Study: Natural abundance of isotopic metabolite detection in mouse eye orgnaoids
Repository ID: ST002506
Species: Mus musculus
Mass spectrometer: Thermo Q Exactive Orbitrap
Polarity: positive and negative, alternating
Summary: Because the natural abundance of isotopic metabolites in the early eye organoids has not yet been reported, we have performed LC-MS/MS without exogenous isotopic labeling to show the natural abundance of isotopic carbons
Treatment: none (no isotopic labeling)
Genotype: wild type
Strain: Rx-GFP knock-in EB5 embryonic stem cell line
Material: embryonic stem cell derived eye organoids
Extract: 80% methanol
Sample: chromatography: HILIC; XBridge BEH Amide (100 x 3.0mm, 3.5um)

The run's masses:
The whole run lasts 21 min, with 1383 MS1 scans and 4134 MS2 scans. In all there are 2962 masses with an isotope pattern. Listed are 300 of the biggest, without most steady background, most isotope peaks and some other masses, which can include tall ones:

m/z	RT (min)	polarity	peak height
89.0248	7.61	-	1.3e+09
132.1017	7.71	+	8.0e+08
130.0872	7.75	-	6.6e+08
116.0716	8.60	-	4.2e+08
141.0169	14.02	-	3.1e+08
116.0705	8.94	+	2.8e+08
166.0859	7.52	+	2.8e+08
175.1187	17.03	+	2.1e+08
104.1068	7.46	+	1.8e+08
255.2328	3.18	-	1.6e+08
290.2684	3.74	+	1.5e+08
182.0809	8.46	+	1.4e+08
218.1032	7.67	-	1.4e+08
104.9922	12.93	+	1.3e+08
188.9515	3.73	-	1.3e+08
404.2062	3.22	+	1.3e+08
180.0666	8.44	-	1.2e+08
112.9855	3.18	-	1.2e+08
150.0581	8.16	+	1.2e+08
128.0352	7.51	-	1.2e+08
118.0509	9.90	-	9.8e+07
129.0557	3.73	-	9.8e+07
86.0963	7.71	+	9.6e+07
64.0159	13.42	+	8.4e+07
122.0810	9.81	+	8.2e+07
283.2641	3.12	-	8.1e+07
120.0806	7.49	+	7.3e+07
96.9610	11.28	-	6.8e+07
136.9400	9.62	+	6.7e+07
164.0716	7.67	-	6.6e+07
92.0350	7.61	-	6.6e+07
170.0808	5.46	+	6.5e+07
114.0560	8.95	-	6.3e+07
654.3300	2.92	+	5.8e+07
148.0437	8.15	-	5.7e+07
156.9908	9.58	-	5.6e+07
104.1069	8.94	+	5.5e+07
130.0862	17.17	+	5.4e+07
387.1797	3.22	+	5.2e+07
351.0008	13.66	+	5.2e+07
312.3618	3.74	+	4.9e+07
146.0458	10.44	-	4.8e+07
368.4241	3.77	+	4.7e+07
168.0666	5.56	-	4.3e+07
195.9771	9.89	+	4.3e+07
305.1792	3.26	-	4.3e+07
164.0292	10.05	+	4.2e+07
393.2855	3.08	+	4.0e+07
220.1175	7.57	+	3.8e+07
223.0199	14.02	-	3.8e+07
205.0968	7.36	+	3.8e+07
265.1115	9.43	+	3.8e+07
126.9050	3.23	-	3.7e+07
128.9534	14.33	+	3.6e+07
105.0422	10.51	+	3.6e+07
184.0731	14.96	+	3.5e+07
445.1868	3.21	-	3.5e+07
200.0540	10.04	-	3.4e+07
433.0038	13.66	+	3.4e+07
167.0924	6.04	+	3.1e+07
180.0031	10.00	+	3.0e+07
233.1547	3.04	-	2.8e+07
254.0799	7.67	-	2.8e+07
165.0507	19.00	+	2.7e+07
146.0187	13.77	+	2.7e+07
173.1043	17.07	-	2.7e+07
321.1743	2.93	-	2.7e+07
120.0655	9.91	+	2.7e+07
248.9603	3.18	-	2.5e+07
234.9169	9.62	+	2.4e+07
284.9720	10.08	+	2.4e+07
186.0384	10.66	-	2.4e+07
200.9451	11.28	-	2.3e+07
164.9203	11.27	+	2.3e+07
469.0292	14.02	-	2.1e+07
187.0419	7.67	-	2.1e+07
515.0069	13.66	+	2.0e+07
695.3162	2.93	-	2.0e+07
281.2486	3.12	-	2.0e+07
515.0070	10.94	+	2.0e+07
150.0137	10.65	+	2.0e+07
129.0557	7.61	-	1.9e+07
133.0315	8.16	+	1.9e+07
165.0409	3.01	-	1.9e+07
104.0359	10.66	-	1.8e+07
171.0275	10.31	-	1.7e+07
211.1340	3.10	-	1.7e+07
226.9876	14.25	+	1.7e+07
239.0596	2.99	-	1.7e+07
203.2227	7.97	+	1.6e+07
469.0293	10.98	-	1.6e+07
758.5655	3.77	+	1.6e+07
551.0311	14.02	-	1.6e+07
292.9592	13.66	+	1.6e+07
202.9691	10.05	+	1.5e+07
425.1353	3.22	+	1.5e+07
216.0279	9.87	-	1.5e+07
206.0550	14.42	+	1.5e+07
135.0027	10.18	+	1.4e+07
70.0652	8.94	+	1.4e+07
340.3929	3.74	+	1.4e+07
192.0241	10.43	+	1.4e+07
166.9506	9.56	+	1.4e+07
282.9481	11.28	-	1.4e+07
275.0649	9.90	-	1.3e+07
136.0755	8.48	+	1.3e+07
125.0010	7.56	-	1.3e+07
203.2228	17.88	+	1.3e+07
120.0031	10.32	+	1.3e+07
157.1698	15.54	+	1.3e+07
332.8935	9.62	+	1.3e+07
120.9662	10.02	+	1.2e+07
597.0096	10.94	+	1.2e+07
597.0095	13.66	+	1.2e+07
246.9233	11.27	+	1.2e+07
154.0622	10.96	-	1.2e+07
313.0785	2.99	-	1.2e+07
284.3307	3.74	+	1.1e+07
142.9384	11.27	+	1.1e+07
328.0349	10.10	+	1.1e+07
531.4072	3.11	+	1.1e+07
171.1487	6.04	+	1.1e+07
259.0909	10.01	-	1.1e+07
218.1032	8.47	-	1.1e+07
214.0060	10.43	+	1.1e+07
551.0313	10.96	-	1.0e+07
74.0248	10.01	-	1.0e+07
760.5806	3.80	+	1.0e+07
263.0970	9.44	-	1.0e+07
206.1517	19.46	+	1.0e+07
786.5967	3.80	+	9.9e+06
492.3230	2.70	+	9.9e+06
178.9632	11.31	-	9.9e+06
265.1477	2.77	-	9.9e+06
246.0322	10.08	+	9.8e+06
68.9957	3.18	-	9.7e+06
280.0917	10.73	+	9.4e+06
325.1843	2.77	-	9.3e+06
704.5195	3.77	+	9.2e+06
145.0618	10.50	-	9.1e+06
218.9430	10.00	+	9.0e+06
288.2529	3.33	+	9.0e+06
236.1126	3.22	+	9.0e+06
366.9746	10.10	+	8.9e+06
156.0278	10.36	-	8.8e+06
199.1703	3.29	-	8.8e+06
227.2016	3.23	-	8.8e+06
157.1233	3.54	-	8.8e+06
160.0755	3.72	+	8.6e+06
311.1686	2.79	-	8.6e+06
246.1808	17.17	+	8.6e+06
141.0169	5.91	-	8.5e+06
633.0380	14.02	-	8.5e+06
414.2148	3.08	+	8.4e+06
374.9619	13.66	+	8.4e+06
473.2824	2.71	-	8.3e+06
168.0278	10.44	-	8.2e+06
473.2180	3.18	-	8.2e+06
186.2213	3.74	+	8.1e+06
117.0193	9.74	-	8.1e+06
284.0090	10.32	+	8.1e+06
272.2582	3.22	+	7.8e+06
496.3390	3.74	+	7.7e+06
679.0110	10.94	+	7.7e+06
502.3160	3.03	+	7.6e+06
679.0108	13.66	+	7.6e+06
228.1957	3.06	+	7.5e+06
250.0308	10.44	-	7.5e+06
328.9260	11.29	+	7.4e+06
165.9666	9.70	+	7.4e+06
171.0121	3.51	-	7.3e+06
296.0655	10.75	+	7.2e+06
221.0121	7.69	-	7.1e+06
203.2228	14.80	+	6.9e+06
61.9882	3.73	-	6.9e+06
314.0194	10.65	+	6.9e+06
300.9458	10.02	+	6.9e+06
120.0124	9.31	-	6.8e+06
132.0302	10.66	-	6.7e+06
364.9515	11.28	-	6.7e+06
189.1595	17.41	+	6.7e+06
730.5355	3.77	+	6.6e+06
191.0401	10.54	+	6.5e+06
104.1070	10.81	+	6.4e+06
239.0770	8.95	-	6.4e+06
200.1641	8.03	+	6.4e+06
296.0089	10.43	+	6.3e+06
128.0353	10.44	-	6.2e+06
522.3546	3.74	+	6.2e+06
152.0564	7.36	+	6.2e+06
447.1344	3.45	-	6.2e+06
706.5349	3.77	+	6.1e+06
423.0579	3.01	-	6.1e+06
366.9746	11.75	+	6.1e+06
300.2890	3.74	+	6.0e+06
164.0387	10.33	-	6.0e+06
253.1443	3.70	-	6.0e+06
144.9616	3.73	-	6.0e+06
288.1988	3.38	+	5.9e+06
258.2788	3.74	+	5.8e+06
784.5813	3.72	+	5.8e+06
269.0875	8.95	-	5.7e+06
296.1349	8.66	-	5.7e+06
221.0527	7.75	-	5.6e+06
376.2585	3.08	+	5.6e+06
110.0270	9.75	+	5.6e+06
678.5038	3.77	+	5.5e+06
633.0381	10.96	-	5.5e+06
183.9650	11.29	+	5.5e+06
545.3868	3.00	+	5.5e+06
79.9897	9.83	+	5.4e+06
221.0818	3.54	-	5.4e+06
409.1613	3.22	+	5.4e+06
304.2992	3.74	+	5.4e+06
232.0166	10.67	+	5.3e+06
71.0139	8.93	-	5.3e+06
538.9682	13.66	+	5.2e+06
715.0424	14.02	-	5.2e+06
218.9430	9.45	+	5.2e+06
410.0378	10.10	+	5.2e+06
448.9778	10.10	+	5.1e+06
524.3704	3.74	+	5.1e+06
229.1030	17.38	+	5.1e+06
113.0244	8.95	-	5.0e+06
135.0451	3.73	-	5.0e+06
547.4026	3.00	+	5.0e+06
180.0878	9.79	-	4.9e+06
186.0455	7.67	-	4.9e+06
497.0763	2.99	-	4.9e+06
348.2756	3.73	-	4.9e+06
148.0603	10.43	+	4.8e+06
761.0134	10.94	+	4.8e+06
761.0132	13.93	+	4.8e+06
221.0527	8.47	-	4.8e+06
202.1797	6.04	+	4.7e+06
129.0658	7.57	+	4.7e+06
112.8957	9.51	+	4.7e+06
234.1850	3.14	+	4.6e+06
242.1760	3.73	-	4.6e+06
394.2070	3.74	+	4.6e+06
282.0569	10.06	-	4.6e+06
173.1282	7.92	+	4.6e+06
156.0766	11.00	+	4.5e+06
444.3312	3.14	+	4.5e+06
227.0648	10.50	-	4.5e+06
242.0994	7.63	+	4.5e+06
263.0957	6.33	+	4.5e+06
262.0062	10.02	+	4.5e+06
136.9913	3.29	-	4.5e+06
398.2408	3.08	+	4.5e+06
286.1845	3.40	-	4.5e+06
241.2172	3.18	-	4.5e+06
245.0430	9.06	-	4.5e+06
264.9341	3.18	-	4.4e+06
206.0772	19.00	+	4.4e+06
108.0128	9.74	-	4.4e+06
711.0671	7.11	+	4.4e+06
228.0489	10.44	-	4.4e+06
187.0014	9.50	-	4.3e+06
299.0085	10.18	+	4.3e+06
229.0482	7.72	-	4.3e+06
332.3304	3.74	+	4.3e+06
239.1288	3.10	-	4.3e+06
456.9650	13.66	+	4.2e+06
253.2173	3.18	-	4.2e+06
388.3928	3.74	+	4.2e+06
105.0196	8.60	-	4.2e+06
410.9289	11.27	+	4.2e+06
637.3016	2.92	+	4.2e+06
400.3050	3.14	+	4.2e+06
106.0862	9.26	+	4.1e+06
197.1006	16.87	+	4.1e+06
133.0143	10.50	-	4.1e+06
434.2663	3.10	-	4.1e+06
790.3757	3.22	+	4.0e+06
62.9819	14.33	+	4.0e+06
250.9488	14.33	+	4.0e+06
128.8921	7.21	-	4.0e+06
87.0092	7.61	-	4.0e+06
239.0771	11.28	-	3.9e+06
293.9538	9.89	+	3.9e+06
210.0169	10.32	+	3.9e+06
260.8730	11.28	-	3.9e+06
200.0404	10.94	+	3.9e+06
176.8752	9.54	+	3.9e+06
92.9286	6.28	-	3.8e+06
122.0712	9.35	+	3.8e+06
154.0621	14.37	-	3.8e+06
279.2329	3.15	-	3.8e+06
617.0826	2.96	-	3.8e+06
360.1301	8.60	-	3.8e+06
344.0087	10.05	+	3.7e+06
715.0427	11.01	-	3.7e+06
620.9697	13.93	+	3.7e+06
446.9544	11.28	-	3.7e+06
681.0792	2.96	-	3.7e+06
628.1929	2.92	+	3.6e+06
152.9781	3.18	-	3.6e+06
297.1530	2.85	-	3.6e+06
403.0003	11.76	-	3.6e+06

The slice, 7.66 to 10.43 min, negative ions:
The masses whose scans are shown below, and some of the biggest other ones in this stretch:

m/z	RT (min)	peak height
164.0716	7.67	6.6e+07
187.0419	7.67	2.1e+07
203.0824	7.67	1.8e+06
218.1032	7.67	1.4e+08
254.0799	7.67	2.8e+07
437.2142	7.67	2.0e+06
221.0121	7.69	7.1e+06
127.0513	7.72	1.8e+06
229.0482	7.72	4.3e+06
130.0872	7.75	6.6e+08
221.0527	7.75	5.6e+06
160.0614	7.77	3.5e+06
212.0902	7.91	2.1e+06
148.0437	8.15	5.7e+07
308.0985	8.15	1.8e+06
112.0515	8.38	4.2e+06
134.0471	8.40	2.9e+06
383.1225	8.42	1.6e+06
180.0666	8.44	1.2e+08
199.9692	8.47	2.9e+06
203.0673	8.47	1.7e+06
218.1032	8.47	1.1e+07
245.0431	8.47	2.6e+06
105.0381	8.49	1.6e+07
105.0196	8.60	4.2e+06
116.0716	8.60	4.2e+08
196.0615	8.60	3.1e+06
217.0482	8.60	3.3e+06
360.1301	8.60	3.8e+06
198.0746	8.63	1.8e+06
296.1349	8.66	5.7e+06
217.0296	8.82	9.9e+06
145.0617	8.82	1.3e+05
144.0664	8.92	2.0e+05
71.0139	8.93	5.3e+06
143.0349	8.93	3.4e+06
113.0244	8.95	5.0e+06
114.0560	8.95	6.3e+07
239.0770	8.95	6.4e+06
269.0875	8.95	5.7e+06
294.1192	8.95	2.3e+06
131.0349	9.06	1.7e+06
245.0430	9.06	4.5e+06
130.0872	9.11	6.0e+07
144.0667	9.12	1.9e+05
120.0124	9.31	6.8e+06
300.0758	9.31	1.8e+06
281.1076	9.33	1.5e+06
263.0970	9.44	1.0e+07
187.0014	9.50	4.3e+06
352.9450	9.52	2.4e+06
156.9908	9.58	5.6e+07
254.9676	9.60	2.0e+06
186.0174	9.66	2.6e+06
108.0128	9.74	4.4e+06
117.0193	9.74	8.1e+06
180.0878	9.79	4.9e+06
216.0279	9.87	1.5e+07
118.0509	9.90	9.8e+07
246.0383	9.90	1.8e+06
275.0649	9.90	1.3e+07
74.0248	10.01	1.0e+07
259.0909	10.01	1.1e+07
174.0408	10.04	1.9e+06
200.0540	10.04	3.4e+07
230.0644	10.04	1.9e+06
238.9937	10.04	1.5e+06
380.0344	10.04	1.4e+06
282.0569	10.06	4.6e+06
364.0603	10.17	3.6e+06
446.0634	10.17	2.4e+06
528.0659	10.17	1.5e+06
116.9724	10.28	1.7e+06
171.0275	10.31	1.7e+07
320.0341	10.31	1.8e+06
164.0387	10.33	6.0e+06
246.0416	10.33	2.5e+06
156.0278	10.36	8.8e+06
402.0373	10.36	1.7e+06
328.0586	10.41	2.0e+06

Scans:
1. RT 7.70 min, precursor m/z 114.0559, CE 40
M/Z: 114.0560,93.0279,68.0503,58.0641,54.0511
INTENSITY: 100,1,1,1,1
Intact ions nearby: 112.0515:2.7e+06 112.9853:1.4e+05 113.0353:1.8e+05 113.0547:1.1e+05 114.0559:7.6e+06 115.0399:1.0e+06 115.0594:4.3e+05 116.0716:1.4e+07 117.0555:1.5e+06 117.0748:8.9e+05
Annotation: Ion formula C5H8NO2-; adduct and structure open.

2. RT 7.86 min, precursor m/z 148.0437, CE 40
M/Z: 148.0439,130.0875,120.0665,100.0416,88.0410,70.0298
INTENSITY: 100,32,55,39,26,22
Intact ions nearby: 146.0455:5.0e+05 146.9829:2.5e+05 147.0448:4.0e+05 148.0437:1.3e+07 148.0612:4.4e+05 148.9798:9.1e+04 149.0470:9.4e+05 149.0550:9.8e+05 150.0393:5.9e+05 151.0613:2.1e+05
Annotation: Ion C5H10NO2S-, likely [M-H]- of C5H11NO2S; structure open.

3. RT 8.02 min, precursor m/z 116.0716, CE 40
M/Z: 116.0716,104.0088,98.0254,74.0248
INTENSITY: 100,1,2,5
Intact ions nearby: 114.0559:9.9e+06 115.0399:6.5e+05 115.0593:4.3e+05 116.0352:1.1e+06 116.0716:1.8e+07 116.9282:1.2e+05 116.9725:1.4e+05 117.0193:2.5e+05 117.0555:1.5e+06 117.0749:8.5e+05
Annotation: Ion formula C5H10NO2-; adduct and structure open.
Annotated peaks: 74.0248 C2H4NO2-; 116.0716 C5H10NO2- (precursor)

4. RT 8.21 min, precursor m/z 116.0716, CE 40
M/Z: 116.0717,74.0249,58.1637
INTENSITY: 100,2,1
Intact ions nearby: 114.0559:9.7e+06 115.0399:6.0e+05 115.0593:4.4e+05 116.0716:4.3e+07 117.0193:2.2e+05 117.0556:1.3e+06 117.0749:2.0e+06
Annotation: Ion formula C5H10NO2-; adduct and structure open. This scan alone may not settle the call.
Annotated peaks: 74.0249 C2H4NO2-; 116.0717 C5H10NO2- (precursor)

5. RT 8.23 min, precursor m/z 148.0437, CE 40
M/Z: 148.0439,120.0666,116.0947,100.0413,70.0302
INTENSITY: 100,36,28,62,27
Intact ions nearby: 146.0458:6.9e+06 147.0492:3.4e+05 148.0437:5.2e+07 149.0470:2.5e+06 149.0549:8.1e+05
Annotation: Ion C5H10NO2S-, likely [M-H]- of C5H11NO2S; structure open.
Annotated peaks: 70.0302 C3H4NO-; 100.0413 C4H6NO2-; 148.0439 C5H10NO2S- (precursor)
Chance of each structure for C5H11NO2S [M-H]-: Methionine, CSCCC(N)C(=O)O: 0.34; none of these: 0.66

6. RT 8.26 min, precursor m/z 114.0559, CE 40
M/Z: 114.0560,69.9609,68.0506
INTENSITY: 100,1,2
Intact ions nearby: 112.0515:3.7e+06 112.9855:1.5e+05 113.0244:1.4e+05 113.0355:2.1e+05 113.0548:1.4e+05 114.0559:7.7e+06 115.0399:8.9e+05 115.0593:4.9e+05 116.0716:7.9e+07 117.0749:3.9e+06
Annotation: Ion formula C5H8NO2-; adduct and structure open. This scan alone may not settle the call.
Annotated peaks: 68.0506 C4H6N-; 114.0560 C5H8NO2- (precursor)

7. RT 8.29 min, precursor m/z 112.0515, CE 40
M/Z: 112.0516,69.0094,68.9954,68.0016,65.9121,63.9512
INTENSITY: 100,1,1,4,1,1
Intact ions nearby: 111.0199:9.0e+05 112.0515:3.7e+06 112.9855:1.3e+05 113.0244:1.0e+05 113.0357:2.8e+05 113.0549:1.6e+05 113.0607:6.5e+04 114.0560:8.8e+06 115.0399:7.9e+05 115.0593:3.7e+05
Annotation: Ion C4H6N3O-, likely [M-H]- of C4H7N3O; structure open.
Annotated peaks: 68.0016 C2N2O-•; 69.0094 C2HN2O-; 112.0516 C4H6N3O- (precursor)
Chance of each structure for C4H7N3O [M-H]-: 3-cyano-1,1-dimethylurea, CN(C)C(=O)NC#N: 0.10; Creatinine, CN1CC(=O)NC1=N: 0.10; none of these: 0.80

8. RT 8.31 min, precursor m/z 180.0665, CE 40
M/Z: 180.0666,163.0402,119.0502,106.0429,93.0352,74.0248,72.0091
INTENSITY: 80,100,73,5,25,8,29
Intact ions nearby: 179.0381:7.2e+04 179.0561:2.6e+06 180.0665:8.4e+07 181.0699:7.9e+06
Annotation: Putatively Tyrosine (C9H11NO3, [M-H]-): NC(Cc1ccc(O)cc1)C(=O)O.
Annotated peaks: 72.0091 C2H2NO2-; 74.0248 C2H4NO2- glycinate; 93.0352 C6H5O- (*c1ccc(O)cc1); 119.0502 C8H7O-; 163.0402 C9H7O3-; 180.0666 C9H10NO3- (precursor)

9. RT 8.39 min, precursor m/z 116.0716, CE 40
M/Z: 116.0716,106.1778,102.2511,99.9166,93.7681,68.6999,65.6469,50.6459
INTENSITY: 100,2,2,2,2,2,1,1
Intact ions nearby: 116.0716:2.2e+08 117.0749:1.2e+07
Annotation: Ion formula C5H10NO2-; adduct and structure open. This scan alone may not settle the call.

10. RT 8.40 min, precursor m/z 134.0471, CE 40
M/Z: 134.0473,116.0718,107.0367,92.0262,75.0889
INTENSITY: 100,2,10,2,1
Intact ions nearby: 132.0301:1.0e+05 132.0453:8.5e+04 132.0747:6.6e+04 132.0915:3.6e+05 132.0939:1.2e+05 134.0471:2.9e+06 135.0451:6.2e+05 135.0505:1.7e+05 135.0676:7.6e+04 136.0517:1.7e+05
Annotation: Ion formula C5H4N5-; adduct and structure open.
Annotated peaks: 92.0262 C4H2N3-; 107.0367 C4H3N4-; 134.0473 C5H4N5- (precursor)

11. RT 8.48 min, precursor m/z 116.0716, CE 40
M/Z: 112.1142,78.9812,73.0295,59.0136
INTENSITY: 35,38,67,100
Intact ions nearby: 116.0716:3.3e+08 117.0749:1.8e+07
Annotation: Ion formula C5H10NO2-; adduct and structure open.
Annotated peaks: 59.0136 C2H3O2-; 73.0295 C3H5O2-

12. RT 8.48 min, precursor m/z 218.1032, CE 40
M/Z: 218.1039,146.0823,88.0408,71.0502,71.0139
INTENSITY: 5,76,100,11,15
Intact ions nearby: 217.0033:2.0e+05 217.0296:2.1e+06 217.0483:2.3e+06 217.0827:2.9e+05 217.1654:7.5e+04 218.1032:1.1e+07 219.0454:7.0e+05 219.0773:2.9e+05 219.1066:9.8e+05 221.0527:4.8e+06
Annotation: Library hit: pantothenic acid; C9H17NO5; [M-H]-; CC(C)(CO)C(O)C(=O)NCCC(=O)O.
Annotated peaks: 71.0139 C3H3O2-; 71.0502 C4H7O- (*C(C)(C)CO); 88.0408 C3H6NO2-; 146.0823 C6H12NO3- (*NC(=O)C(O)C(C)(C)CO); 218.1039 C9H16NO5- (precursor)

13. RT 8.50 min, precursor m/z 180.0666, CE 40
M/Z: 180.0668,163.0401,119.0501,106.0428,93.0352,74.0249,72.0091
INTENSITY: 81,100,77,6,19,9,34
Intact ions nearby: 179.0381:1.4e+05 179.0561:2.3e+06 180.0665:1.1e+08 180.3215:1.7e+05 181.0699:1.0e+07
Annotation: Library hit: Tyrosine; C9H11NO3; [M-H]-; NC(Cc1ccc(O)cc1)C(=O)O. (Organic acids and derivatives > Carboxylic acids and derivatives).
Annotated peaks: 72.0091 C2H2NO2-; 74.0249 C2H4NO2- glycinate; 93.0352 C6H5O- (*c1ccc(O)cc1); 119.0501 C8H7O-; 163.0401 C9H7O3-; 180.0668 C9H10NO3- (precursor)

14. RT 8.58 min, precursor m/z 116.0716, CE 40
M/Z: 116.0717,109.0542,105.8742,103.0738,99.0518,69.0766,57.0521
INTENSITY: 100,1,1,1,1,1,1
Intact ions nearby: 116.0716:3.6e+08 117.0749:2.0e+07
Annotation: Ion formula C5H10NO2-; adduct and structure open.

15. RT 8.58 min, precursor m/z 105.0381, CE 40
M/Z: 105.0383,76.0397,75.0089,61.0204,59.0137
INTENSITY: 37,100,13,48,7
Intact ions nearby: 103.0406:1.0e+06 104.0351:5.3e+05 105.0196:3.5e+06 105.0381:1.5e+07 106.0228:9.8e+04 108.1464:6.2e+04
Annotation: No formula scored well. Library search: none.

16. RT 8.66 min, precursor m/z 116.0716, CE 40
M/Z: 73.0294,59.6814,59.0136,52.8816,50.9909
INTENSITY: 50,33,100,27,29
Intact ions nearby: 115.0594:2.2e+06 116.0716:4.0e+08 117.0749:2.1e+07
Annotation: Ion formula C5H10NO2-; adduct and structure open.
Annotated peaks: 59.0136 C2H3O2-; 73.0294 C3H5O2-

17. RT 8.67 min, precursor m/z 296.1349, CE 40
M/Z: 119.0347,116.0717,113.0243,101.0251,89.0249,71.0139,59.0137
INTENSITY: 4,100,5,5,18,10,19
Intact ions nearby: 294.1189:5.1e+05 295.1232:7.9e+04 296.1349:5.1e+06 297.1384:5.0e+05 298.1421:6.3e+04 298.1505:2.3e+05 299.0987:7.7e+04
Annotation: Ion formula probably C11H22NO8-.
Annotated peaks: 59.0137 C2H3O2-; 71.0139 C3H3O2-; 89.0249 C3H5O3-; 101.0251 C4H5O3-; 113.0243 C5H5O3-; 116.0717 C5H10NO2-; 119.0347 C4H7O4-

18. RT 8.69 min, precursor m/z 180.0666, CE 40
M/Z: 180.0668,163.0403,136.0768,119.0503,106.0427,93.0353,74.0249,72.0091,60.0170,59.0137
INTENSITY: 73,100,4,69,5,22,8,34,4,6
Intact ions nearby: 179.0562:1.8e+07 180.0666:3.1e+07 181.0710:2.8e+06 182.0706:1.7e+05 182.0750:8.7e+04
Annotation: [M-H]-, C9H11NO3, NC(Cc1ccc(O)cc1)C(=O)O, Tyrosine [level 2]. Class: Organic acids and derivatives / Carboxylic acids and derivatives.
Annotated peaks: 59.0137 C2H3O2- acetate or sugar cross-ring ion; 72.0091 C2H2NO2-; 74.0249 C2H4NO2- glycinate; 93.0353 C6H5O- (*c1ccc(O)cc1); 119.0503 C8H7O-; 136.0768 C8H10NO-; 163.0403 C9H7O3-; 180.0668 C9H10NO3- (precursor)

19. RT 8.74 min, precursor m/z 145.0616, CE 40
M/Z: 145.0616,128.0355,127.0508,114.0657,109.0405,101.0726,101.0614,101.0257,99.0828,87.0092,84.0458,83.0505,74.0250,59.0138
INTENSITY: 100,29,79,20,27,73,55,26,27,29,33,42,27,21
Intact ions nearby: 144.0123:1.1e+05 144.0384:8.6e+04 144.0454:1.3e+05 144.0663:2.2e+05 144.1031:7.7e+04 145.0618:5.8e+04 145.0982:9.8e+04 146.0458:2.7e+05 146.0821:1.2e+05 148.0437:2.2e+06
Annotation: Likely Glutamine, NC(=O)CCC(N)C(=O)O or a close isomer (C5H10N2O3, [M-H]-). Likely class: Carboxylic acids and derivatives. The spectrum may be mixed.
Annotated peaks: 59.0138 C2H3O2-; 74.0250 C2H4NO2-; 84.0458 C4H6NO-; 87.0092 C3H3O3-; 101.0726 C4H9N2O-; 109.0405 C5H5N2O-; 127.0508 C5H7N2O2-; 128.0355 C5H6NO3-; 145.0616 C5H9N2O3- (precursor)
Chance of each structure for C5H10N2O3 [M-H]-: Glutamine, NC(=O)CCC(N)C(=O)O: 0.40; none of these: 0.60

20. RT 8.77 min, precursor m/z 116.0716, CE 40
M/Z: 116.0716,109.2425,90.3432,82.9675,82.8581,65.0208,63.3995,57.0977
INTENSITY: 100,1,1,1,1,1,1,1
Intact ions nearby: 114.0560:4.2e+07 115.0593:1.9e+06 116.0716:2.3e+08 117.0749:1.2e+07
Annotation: Ion formula C5H10NO2-; adduct and structure open. This scan alone may not settle the call.

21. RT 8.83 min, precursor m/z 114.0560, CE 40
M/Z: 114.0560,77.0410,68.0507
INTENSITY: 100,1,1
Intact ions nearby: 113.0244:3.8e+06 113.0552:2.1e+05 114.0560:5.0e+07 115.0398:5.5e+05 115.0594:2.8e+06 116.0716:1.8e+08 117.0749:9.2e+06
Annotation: Ion formula C5H8NO2-; adduct and structure open. This scan alone may not settle the call.
Annotated peaks: 68.0507 C4H6N-; 114.0560 C5H8NO2- (precursor)

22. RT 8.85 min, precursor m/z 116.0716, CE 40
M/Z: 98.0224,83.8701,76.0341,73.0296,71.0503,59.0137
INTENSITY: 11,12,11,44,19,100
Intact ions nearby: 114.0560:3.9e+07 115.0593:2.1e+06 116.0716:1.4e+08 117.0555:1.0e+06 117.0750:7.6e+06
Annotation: Ion formula C5H10NO2-; adduct and structure open. Likely class: Carboxylic acids and derivatives.
Annotated peaks: 59.0137 C2H3O2-; 71.0503 C4H7O-; 73.0296 C3H5O2-

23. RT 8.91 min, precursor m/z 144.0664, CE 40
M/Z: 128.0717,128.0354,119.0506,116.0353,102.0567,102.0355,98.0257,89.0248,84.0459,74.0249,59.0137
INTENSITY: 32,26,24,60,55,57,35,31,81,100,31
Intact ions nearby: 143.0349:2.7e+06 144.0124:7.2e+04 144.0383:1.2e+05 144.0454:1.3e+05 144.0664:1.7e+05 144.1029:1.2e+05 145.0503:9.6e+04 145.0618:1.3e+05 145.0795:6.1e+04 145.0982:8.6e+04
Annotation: Ion formula C6H10NO3-; adduct and structure open. Likely class: Carboxylic acids and derivatives.
Annotated peaks: 59.0137 C2H3O2-; 74.0249 C2H4NO2-; 84.0459 C4H6NO-; 89.0248 C3H5O3-; 102.0567 C4H8NO2-; 116.0353 C4H6NO3-; 128.0354 C5H6NO3-

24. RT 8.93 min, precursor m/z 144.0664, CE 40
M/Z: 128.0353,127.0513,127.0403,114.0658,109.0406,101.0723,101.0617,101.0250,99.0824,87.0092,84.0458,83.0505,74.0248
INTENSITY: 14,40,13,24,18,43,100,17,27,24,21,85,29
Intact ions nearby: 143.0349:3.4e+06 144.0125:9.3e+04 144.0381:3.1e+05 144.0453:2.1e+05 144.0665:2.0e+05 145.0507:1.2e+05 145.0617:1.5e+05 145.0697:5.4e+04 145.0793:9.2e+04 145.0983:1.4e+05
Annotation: Precursor loses HNCO to 101.0617. By mass alone: 128.0353 C5H6NO3-, 127.0403 C6H7O3-, 87.0092 C3H3O3-, 84.0458 C4H6NO-, 83.0505 C5H7O-, 74.0248 C2H4NO2-. No formula scored well. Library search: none. The spectrum may be mixed.

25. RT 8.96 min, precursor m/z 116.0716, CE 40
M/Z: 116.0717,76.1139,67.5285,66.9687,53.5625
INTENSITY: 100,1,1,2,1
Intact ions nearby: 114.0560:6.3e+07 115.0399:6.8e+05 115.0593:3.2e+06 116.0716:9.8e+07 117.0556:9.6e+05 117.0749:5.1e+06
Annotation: Ion formula C5H10NO2-; adduct and structure open. This scan alone may not settle the call.

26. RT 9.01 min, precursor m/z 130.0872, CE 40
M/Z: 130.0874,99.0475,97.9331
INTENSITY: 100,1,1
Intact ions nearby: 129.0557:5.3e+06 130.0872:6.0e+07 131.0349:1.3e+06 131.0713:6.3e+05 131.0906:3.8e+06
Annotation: Ion formula C6H12NO2-; adduct and structure open. This scan alone may not settle the call.

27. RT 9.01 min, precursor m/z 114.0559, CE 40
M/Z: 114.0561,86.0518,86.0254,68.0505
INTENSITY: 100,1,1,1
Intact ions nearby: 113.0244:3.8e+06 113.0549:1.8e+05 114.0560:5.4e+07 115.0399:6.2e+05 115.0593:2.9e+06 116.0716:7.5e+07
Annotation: Ion formula C5H8NO2-; adduct and structure open.
Annotated peaks: 68.0505 C4H6N-; 86.0254 C3H4NO2-; 114.0561 C5H8NO2- (precursor)

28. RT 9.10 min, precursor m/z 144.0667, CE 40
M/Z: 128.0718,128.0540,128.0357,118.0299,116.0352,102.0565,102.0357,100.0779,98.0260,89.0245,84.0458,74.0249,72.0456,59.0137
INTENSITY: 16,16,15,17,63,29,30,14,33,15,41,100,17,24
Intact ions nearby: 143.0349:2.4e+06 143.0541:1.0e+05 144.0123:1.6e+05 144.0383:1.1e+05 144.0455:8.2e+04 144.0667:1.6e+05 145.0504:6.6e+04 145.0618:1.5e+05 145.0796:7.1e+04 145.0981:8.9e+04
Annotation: Ion formula C6H10NO3-; adduct and structure open. Likely class: Carboxylic acids and derivatives.
Annotated peaks: 59.0137 C2H3O2-; 72.0456 C3H6NO-; 74.0249 C2H4NO2-; 84.0458 C4H6NO-; 89.0245 C3H5O3-; 102.0565 C4H8NO2-; 116.0352 C4H6NO3-; 128.0357 C5H6NO3-

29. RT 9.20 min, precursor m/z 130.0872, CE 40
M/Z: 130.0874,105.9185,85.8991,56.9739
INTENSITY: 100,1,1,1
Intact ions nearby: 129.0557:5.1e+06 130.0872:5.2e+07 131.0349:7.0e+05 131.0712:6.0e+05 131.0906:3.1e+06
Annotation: Ion formula C6H12NO2-; adduct and structure open.

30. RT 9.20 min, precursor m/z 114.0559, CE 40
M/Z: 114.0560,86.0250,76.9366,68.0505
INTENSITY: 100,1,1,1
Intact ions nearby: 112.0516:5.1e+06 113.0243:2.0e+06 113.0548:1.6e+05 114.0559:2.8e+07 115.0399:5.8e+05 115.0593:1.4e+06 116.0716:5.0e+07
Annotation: Ion formula C5H8NO2-; adduct and structure open.
Annotated peaks: 68.0505 C4H6N-; 86.0250 C3H4NO2-; 114.0560 C5H8NO2- (precursor)

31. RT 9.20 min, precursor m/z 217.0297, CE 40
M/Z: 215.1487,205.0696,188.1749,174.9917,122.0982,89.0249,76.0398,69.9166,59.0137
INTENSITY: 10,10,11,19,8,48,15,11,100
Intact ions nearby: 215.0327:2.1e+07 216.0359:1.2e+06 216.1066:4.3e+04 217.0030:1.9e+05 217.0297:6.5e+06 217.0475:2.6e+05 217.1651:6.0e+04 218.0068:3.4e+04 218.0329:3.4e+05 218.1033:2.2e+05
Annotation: By mass alone: 89.0249 C3H5O3-, 76.0398 C2H6NO2-, 59.0137 C2H3O2-. No formula scored well. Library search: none.

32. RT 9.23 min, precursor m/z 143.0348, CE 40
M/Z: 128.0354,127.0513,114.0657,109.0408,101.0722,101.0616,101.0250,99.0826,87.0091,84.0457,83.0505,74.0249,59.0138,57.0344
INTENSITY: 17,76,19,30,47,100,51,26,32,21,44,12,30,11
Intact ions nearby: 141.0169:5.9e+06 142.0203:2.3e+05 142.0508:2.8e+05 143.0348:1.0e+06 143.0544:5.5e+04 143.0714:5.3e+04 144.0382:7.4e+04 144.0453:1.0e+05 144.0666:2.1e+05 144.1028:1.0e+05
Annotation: Ion C6H7O4-, likely [M-H]- of C6H8O4; structure open. Much of the strong signal is not assigned to this ion.

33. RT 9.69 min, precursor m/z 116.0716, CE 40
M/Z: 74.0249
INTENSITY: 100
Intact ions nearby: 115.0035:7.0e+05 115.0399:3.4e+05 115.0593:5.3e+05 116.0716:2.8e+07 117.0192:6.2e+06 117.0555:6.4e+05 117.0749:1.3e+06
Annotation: Ion formula C5H10NO2-; adduct and structure open.
Annotated peaks: 74.0249 C2H4NO2-

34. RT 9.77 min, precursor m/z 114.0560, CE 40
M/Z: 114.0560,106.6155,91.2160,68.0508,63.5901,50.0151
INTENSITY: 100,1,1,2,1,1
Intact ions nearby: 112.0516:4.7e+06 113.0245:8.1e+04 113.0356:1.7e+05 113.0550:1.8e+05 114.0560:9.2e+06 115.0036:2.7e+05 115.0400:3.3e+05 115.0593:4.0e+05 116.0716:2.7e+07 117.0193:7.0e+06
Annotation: Ion formula C5H8NO2-; adduct and structure open. This scan alone may not settle the call.

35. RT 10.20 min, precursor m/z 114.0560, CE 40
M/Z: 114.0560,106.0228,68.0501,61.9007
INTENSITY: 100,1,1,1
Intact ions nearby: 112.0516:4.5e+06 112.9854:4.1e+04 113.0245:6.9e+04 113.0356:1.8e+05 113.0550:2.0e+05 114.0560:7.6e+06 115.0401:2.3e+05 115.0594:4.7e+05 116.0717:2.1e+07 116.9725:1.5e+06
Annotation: Ion formula C5H8NO2-; adduct and structure open.

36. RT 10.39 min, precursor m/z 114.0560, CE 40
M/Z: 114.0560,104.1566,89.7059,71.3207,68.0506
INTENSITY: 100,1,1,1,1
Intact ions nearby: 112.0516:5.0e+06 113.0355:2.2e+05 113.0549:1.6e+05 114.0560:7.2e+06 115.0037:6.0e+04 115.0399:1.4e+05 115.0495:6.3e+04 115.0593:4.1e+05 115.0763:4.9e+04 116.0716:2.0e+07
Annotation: Ion formula probably C5H8NO2-. This scan alone may not settle the call.

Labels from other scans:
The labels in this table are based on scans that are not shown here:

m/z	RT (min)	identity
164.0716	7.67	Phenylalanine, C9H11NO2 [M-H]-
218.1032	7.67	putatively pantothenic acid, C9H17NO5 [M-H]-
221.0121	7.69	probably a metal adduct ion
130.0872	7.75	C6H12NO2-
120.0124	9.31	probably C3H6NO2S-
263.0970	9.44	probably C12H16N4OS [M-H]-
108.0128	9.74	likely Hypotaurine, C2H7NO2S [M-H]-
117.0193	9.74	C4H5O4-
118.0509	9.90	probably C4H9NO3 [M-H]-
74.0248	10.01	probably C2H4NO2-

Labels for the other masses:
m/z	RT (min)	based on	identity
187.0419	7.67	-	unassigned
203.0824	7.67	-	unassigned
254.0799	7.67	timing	probably [M+Cl]- of the molecule that gives 218.1032 (putatively pantothenic acid)
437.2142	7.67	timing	probably [2M-H]- of the molecule that gives 218.1032 (putatively pantothenic acid)
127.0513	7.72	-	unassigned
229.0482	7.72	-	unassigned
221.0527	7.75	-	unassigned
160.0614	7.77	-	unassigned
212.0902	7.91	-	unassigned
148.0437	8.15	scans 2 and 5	probably C5H11NO2S [M-H]-
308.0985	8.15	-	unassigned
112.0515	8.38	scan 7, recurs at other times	probably C4H7N3O [M-H]- (perhaps background, or a peak's tail)
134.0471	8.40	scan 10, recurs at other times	C5H4N5- (perhaps background, or a peak's tail)
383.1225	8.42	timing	probably [2M+Na-2H]- of the molecule that gives 180.0666 (putatively Tyrosine)
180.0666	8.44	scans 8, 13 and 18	putatively Tyrosine, C9H11NO3 [M-H]-
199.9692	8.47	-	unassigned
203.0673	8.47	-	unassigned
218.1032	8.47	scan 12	putatively pantothenic acid, C9H17NO5 [M-H]-
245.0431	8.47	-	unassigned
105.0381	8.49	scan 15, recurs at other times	unassigned (perhaps background, or a peak's tail)
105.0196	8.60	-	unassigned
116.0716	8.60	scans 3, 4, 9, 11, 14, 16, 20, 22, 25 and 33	C5H10NO2-
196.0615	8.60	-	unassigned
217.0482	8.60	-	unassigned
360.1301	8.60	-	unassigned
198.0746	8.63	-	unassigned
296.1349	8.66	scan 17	tentatively C11H22NO8-
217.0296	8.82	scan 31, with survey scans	probably an isotope peak of 215.0327
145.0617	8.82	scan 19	likely Glutamine or an isomer, C5H10N2O3 [M-H]- (the spectrum may be mixed)
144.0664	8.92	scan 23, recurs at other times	C6H10NO3- (perhaps background, or a peak's tail)
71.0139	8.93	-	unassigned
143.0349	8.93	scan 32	probably C6H8O4 [M-H]- (the spectrum may be mixed)
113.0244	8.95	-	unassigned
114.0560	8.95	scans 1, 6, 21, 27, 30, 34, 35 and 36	probably C5H8NO2-
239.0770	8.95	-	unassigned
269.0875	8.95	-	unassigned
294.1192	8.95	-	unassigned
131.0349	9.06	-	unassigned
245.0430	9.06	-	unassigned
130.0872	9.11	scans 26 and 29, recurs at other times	probably C6H12NO2- (perhaps background, or a peak's tail)
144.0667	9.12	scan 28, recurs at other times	C6H10NO3- (perhaps background, or a peak's tail)
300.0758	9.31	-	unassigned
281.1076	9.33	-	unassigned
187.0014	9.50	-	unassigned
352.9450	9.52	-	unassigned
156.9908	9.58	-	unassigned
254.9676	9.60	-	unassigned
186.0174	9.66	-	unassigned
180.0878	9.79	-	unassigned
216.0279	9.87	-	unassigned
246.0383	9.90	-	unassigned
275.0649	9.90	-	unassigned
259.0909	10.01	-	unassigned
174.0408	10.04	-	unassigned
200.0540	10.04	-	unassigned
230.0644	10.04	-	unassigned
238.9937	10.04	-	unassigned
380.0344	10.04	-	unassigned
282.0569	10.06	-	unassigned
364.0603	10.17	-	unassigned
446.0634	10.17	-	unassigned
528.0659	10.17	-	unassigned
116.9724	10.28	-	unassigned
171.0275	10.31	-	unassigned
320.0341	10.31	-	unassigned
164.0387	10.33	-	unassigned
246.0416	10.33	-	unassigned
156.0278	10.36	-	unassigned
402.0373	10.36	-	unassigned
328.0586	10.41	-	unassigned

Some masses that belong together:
- At 7.67 min, 3 masses probably come from one molecule, putatively pantothenic acid (C9H17NO5): 218.1032 [M-H]-, 254.0799 [M+Cl]- and 437.2142 [2M-H]-.
- At 8.44 min, 2 masses probably come from one molecule, putatively Tyrosine (C9H11NO3): 180.0666 [M-H]- and 383.1225 [2M+Na-2H]-.